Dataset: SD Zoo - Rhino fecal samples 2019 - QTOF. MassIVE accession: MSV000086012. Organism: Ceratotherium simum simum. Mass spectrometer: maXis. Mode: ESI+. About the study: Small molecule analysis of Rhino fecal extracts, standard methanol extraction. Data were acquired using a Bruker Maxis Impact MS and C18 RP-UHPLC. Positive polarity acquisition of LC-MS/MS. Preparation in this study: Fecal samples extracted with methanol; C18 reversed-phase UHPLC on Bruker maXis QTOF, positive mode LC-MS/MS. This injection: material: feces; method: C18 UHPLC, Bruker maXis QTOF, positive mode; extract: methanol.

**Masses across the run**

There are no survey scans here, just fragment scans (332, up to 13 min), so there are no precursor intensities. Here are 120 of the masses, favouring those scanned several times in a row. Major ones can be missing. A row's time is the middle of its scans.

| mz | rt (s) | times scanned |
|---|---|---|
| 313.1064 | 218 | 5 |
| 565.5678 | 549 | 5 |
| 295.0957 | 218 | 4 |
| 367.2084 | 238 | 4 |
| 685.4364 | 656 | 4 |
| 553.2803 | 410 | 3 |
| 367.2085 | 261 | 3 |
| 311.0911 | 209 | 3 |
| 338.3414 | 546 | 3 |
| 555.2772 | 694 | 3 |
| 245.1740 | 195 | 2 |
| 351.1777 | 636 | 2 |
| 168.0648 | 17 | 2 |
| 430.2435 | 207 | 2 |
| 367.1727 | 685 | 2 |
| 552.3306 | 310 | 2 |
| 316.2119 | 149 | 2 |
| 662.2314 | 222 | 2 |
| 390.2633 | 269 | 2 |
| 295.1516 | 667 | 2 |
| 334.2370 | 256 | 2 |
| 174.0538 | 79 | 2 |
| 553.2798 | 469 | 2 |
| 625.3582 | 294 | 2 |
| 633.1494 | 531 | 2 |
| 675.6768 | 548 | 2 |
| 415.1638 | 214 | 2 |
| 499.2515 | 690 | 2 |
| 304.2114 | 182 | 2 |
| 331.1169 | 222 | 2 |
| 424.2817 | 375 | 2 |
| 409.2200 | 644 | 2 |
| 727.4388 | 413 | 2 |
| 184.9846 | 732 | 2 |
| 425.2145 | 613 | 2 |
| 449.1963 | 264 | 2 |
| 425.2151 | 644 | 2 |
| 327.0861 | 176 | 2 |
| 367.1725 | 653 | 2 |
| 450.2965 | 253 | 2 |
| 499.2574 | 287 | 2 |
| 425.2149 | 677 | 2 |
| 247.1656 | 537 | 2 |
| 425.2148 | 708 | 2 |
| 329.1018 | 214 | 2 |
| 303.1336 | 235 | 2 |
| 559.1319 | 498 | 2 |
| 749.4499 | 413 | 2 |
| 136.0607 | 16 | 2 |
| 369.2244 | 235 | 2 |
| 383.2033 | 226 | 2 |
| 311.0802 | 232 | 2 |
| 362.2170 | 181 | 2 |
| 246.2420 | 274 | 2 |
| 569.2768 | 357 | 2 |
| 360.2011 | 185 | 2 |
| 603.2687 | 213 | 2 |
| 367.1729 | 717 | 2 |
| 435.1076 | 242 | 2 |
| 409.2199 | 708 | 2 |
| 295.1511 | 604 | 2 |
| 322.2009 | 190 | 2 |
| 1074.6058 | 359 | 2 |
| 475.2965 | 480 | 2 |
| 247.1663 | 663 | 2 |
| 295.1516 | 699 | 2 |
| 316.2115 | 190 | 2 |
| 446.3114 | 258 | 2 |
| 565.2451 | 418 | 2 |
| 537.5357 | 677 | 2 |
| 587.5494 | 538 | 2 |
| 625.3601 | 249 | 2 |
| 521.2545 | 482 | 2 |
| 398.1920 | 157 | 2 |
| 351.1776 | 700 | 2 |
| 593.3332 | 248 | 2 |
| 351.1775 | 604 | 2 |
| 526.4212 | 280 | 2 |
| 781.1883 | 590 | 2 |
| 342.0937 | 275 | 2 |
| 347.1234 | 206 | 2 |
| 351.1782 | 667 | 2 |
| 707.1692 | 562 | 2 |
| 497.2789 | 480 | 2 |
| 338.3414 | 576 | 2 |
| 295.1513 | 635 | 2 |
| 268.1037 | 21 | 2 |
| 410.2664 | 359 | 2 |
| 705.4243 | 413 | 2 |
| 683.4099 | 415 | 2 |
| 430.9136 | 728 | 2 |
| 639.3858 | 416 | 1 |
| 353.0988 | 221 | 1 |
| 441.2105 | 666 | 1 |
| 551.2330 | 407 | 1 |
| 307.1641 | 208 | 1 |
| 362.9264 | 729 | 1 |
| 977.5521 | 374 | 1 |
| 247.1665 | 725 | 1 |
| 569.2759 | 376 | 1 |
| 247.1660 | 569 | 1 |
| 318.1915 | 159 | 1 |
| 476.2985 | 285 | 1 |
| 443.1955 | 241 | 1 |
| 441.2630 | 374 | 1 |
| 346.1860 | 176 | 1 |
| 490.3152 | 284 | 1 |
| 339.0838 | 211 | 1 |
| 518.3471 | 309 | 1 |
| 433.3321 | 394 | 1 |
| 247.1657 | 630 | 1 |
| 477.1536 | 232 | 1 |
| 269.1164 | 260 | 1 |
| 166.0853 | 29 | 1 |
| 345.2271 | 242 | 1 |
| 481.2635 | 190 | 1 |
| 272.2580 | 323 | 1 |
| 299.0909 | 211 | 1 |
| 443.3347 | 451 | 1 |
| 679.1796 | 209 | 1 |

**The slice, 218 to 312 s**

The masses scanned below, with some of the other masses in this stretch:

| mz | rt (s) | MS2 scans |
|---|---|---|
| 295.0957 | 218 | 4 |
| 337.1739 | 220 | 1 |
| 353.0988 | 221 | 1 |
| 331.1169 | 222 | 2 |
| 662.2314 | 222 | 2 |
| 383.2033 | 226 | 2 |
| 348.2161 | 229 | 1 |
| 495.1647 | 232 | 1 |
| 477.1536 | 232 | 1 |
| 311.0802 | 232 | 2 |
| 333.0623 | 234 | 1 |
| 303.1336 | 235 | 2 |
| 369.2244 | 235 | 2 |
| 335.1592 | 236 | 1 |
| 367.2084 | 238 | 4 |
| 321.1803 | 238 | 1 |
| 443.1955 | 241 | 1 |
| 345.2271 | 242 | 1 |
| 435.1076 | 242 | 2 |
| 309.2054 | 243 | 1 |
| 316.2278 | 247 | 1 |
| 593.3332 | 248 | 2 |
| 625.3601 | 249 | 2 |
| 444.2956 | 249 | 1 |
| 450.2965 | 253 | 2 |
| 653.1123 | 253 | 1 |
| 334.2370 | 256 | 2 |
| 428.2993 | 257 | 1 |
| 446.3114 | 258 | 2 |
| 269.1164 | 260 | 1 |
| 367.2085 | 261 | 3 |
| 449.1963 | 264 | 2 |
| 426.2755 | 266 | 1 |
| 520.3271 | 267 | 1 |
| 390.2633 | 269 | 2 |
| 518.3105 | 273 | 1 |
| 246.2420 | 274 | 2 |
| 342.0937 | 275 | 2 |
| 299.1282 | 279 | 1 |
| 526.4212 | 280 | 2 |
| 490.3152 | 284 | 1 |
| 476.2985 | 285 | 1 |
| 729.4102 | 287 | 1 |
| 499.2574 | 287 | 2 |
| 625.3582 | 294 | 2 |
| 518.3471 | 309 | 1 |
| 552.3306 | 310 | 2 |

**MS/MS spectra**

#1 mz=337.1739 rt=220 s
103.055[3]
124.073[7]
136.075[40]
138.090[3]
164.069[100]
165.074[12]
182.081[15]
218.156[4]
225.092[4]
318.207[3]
Ion formula probably C17H25N2O5+. Estimated probability 0.54.

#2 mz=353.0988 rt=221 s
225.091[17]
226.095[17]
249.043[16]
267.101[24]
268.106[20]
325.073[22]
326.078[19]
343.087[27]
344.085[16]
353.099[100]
Ion formula probably C18H18NaO6+. This scan alone may not settle the call.

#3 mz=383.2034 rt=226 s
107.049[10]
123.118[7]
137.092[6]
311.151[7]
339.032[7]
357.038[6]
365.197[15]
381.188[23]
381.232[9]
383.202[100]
Ion formula probably C24H31O2S+. This scan alone may not settle the call.

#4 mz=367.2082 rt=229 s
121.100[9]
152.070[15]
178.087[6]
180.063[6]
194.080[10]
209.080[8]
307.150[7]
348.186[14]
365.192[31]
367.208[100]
Ion formula probably C18H32NaO6+. This scan alone may not settle the call.

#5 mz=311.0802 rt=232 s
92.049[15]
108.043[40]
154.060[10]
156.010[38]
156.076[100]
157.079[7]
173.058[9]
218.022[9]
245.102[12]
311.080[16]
Likely Sulfadimethoxine, COc1cc(NS(=O)(=O)c2ccc(N)cc2)nc(OC)n1 (C12H14N4O4S, [M+H]+). Estimated probability 0.79.
Candidates for C12H14N4O4S [M+H]+, with the chance of each:
Sulfadimethoxine, COc1cc(NS(=O)(=O)c2ccc(N)cc2)nc(OC)n1 (79%)
sulphamoprine, COc1cc(OC)nc(NS(=O)(=O)c2ccc(N)cc2)n1 (9%)
Sulfadoxine, COc1ncnc(NS(=O)(=O)c2ccc(N)cc2)c1OC (5%)
not listed (7%)

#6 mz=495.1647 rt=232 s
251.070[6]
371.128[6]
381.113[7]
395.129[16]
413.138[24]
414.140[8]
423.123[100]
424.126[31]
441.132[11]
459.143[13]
Neutral losses: 3 H2O to 441.132. Ion formula probably C27H27O9+. Estimated probability 0.52.

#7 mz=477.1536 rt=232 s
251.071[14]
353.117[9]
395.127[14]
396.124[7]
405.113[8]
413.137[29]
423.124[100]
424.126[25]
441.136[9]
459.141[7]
Fragments: 459.141 C27H23O7+, 413.137 C26H21O5+, 395.127 C26H19O4+, 353.117 C24H17O3+. C27H25O8+; most likely C27H24O8 as [M+H]+. No structure assigned.

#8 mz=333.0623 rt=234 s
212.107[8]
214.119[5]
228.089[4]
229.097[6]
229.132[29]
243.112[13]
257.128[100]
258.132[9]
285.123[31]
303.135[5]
Elutes with scan 5, and the two masses fit one molecule, C12H14N4O4S, as [M+H]+ there and [M+Na]+ here. That would make the ion C12H14N4NaO4S+.

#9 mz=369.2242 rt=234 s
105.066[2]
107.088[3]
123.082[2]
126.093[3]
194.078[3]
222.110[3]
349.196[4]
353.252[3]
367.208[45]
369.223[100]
Ion formula probably C18H34NaO6+. This scan alone may not settle the call.

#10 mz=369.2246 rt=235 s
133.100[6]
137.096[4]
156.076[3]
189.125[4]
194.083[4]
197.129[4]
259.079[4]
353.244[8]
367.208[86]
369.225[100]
Ion formula probably C18H34NaO6+. This scan alone may not settle the call.

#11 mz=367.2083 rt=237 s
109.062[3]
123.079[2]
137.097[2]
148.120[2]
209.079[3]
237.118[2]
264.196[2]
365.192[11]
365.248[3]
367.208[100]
Ion formula probably C18H32NaO6+. This scan alone may not settle the call.

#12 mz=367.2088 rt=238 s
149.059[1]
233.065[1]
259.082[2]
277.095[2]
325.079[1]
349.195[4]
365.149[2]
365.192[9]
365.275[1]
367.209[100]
Neutral losses: H2O to 349.195. Ion formula probably C18H32NaO6+.

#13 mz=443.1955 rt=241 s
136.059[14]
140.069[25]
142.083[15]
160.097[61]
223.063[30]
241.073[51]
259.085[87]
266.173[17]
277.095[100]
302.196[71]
Not annotated.

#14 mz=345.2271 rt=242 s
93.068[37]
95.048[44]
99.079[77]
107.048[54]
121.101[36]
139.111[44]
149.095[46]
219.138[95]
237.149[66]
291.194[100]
Neutral losses: 3 H2O to 291.194. C18H33O6+; most likely C18H32O6 as [M+H]+. No structure assigned. Estimated probability 0.89.
Candidates for C18H32O6 [M+H]+, with the chance of each:
delta14-9-PhytoF, CCC(O)C=CC(O)C1CC(O)C(CCCCCCCC(=O)O)O1 (7%)
FA 18:2+4O, CCC(O)C1CC(O)C(C=CC(O)CCCCCCCC(=O)O)O1 (5%)
delta14-10-PhytoF, CCC(O)C=CC1OC(C(O)CCCCCCCC(=O)O)CC1O (4%)
not listed (84%)

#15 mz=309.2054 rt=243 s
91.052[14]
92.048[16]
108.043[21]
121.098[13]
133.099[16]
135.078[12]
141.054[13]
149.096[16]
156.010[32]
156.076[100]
Ion formula probably C18H29O4+. This scan alone may not settle the call. Estimated probability 0.73.

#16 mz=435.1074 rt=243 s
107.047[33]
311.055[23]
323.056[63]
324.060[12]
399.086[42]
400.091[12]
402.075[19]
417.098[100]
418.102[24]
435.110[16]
Ion formula probably C24H19O8+. This scan alone may not settle the call.

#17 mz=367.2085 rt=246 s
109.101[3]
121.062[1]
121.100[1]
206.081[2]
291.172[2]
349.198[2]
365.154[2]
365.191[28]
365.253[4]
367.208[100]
Elutes with scan 14, and the two masses fit one molecule, C18H32O6, as [M+H]+ there and [M+Na]+ here. The ion is then C18H32NaO6+.

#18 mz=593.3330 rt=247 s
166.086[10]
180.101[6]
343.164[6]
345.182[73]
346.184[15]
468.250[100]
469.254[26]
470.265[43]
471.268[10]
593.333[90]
[M+H]+ of C33H44N4O6; best candidate, uncertain: Urobilinogen, CCC1=C(C)C(Cc2[nH]c(Cc3[nH]c(CC4NC(=O)C(C)=C4CC)c(C)c3CCC(=O)O)c(CCC(=O)O)c2C)NC1=O. Estimated probability 0.58. Class: Tetrapyrroles and derivatives.
Candidates for C33H44N4O6 [M+H]+, with the chance of each:
Urobilinogen, CCC1=C(C)C(Cc2[nH]c(Cc3[nH]c(CC4NC(=O)C(C)=C4CC)c(C)c3CCC(=O)O)c(CCC(=O)O)c2C)NC1=O (58%)
CCC=C(C)C(Cc1[nH]c(C=C2N=C(CC3NC(=O)C(C)=C3CC)C(C)=C2CCC(=O)O)c(CCC(=O)O)c1C)NC=O (4%)
CCC1=C(C)C(Cc2[nH]c(Cc3[nH]c(CC4NC(=O)C(CC)=C4C)c(C)c3CCC(=O)O)c(CCC(=O)O)c2C)NC1=O (4%)
not listed (34%)

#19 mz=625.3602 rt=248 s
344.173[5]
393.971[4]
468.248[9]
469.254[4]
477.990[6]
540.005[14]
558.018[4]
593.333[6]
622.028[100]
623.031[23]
The ion is C34H49N4O7+. This scan alone may not settle the call. Much of the strong signal is not assigned to this ion.

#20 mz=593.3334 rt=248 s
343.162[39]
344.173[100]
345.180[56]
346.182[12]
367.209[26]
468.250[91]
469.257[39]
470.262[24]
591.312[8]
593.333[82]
Assigned ions: 469.257 C28H37O6+, 468.250 C31H34NO3+, 344.173 C22H22N3O+. C33H45N4O6+; most likely C33H44N4O6 as [M+H]+. No structure assigned. Estimated probability 0.84.
Candidates for C33H44N4O6 [M+H]+, with the chance of each:
CCC1=C(C)C(=O)NC1CC1=NC(=Cc2[nH]c(CC3NC(=O)C(CC)C3C)c(C)c2CCC(=O)O)C(CCC(=O)O)=C1C (in silico) (12%)
CCC=C(C)C(Cc1[nH]c(C=C2N=C(CC3NC(=O)C(C)=C3CC)C(C)=C2CCC(=O)O)c(CCC(=O)O)c1C)NC=O (4%)
not listed (84%)

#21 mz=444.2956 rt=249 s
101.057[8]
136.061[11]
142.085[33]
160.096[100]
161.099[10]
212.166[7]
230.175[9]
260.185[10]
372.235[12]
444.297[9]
The ion is C23H42NO7+. This scan alone may not settle the call. Estimated probability 0.93.

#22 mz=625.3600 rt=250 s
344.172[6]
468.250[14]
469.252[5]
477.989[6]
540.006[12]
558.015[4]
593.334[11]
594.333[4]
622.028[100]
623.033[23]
The ion is C34H49N4O7+. This scan alone may not settle the call. Much of the strong signal is not assigned to this ion.

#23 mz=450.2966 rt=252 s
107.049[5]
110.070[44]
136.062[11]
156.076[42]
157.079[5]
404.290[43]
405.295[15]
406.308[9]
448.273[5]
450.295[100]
Neutral losses: CH2O2 to 404.290. C24H40N3O5+; most likely C24H39N3O5 as [M+H]+. No structure assigned. This scan alone may not settle the call. Estimated probability 0.74.

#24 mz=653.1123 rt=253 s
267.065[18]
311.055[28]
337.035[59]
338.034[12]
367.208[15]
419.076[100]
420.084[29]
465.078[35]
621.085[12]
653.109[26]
Neutral losses: CH4O to 621.085. Tentative formulas, best first: C31H25O16+, score 0.45.

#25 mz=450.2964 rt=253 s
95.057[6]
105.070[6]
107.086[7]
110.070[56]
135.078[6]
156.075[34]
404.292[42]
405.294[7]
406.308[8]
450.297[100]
C24H40N3O5+; most likely C24H39N3O5 as [M+H]+. No structure assigned. This scan alone may not settle the call. Estimated probability 0.70.

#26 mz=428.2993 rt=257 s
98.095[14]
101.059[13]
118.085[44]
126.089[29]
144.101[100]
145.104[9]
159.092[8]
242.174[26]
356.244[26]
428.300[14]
Fragments: 242.174 C13H24NO3+, 144.101 C7H14NO2+, 118.085 C5H12NO2+. Ion formula probably C23H42NO6+. Estimated probability 0.70.

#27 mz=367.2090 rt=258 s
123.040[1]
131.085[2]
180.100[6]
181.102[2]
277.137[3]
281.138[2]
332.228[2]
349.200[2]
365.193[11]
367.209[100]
Ion formula probably C18H32NaO6+. This scan alone may not settle the call.

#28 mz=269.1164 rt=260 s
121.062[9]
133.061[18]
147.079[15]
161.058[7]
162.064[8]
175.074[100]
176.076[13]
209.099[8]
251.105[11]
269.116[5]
Neutral losses: H2O to 251.105. Ion formula probably C17H17O3+. This scan alone may not settle the call. Estimated probability 0.80.
Candidates for C17H18O4 [M+H-H2O]+, with the chance of each:
Diphenolic acid, CC(CCC(=O)O)(c1ccc(O)cc1)c1ccc(O)cc1 (19%)
not listed (81%)

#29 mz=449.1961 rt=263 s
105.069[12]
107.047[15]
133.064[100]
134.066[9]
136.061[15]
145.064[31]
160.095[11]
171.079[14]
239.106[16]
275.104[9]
C27H29O6+; most likely C27H28O6 as [M+H]+. No structure assigned. Estimated probability 0.85.

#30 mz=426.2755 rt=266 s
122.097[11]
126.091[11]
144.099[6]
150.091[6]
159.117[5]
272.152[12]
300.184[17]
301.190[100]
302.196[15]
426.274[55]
Assigned ions: 301.190 C18H25N2O2+, 126.091 C7H12NO+. Ion formula probably C25H36N3O3+. Estimated probability 0.69.

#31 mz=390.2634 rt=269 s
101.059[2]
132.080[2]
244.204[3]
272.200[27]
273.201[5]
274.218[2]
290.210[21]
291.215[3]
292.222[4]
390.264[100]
Neutral losses: C6H10O4 to 244.204. C23H36NO4+; most likely C23H35NO4 as [M+H]+. No structure assigned. Estimated probability 0.78.

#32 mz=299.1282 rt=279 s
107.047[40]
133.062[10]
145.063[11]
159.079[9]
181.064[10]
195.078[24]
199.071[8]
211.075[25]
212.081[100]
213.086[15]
Unassigned.

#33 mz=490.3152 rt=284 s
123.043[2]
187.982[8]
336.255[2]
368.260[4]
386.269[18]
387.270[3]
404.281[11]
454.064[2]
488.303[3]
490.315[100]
Ion formula probably C28H44NO6+. This scan alone may not settle the call.

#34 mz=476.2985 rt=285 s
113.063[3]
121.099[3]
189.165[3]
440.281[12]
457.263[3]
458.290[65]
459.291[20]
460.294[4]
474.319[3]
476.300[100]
The ion is C27H42NO6+. This scan alone may not settle the call. Estimated probability 0.94.

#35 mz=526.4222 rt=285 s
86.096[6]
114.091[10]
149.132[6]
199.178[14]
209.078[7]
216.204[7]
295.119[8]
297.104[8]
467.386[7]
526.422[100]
Ion formula probably C29H56N3O5+. This scan alone may not settle the call.

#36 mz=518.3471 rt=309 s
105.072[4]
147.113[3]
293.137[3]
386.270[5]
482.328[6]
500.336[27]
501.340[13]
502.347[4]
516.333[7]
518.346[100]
Ion formula probably C30H48NO6+. This scan alone may not settle the call. Estimated probability 0.78.

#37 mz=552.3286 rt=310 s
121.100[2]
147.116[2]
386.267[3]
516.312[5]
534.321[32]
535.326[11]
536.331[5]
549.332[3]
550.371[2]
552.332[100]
Ion formula probably C33H46NO6+. Estimated probability 0.82.

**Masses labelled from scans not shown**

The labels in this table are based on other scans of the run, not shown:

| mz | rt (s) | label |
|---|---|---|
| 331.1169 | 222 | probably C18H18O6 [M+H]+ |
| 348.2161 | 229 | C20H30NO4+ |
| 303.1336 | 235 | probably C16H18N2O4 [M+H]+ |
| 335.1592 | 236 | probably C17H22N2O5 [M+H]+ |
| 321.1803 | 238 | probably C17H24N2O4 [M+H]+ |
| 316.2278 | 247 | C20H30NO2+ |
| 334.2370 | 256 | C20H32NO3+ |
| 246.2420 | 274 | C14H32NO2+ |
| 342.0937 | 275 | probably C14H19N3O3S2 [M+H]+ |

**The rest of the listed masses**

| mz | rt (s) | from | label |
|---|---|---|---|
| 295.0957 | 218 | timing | probably [M+H-2H2O]+ of the molecule that gives 331.1169 (C18H18O6) |
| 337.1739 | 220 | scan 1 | tentatively C17H25N2O5+ |
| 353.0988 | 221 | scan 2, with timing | probably [M+Na]+ of the molecule that gives 331.1169 (C18H18O6) |
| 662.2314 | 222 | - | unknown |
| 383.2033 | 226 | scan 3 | tentatively C24H31O2S+ |
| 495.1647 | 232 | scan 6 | tentatively C27H27O9+ |
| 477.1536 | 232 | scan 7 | probably C27H24O8 [M+H]+ |
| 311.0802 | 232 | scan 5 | likely Sulfadimethoxine, C12H14N4O4S [M+H]+, often an added standard |
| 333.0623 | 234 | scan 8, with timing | probably [M+Na]+ of the molecule that gives 311.0802 (likely Sulfadimethoxine), often an added standard |
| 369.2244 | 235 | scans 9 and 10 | tentatively C18H34NaO6+ |
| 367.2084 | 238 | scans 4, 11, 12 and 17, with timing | probably [M+Na]+ of the molecule that gives 345.2271 (C18H32O6) |
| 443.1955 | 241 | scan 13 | unknown |
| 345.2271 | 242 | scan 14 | probably C18H32O6 [M+H]+ |
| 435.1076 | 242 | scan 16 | tentatively C24H19O8+ |
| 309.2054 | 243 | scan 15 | tentatively C18H29O4+ |
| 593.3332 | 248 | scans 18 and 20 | tentatively Urobilinogen, C33H44N4O6 [M+H]+ |
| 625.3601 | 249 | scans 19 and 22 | probably C34H49N4O7+ (the spectrum may be mixed) |
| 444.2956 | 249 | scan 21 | probably C23H42NO7+ |
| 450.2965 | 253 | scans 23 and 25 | probably C24H39N3O5 [M+H]+ |
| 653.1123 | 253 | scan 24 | unknown |
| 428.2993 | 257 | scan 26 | tentatively C23H42NO6+ |
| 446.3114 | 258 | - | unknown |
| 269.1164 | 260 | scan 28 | tentatively C17H17O3+ |
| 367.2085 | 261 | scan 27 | tentatively C18H32NaO6+ |
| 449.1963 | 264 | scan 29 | probably C27H28O6 [M+H]+ |
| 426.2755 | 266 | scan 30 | tentatively C25H36N3O3+ |
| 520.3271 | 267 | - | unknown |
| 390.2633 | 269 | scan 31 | probably C23H35NO4 [M+H]+ |
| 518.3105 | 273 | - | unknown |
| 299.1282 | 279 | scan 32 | unknown |
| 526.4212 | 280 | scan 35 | tentatively C29H56N3O5+ |
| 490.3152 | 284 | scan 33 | tentatively C28H44NO6+ |
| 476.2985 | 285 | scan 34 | probably C27H42NO6+ |
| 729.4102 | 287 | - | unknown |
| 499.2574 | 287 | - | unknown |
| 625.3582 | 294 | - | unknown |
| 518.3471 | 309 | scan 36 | tentatively C30H48NO6+ |
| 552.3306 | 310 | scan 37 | tentatively C33H46NO6+ |

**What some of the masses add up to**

- At 222 s, 3 masses probably come from one molecule, C18H18O6: 331.1169 [M+H]+, 353.0988 [M+Na]+ and 295.0957 [M+H-2H2O]+.
- At 232 s, 2 masses probably come from one molecule, likely Sulfadimethoxine (C12H14N4O4S), often an added standard: 311.0802 [M+H]+ and 333.0623 [M+Na]+.
- At 242 s, 2 masses probably come from one molecule, C18H32O6: 345.2271 [M+H]+ and 367.2084 [M+Na]+.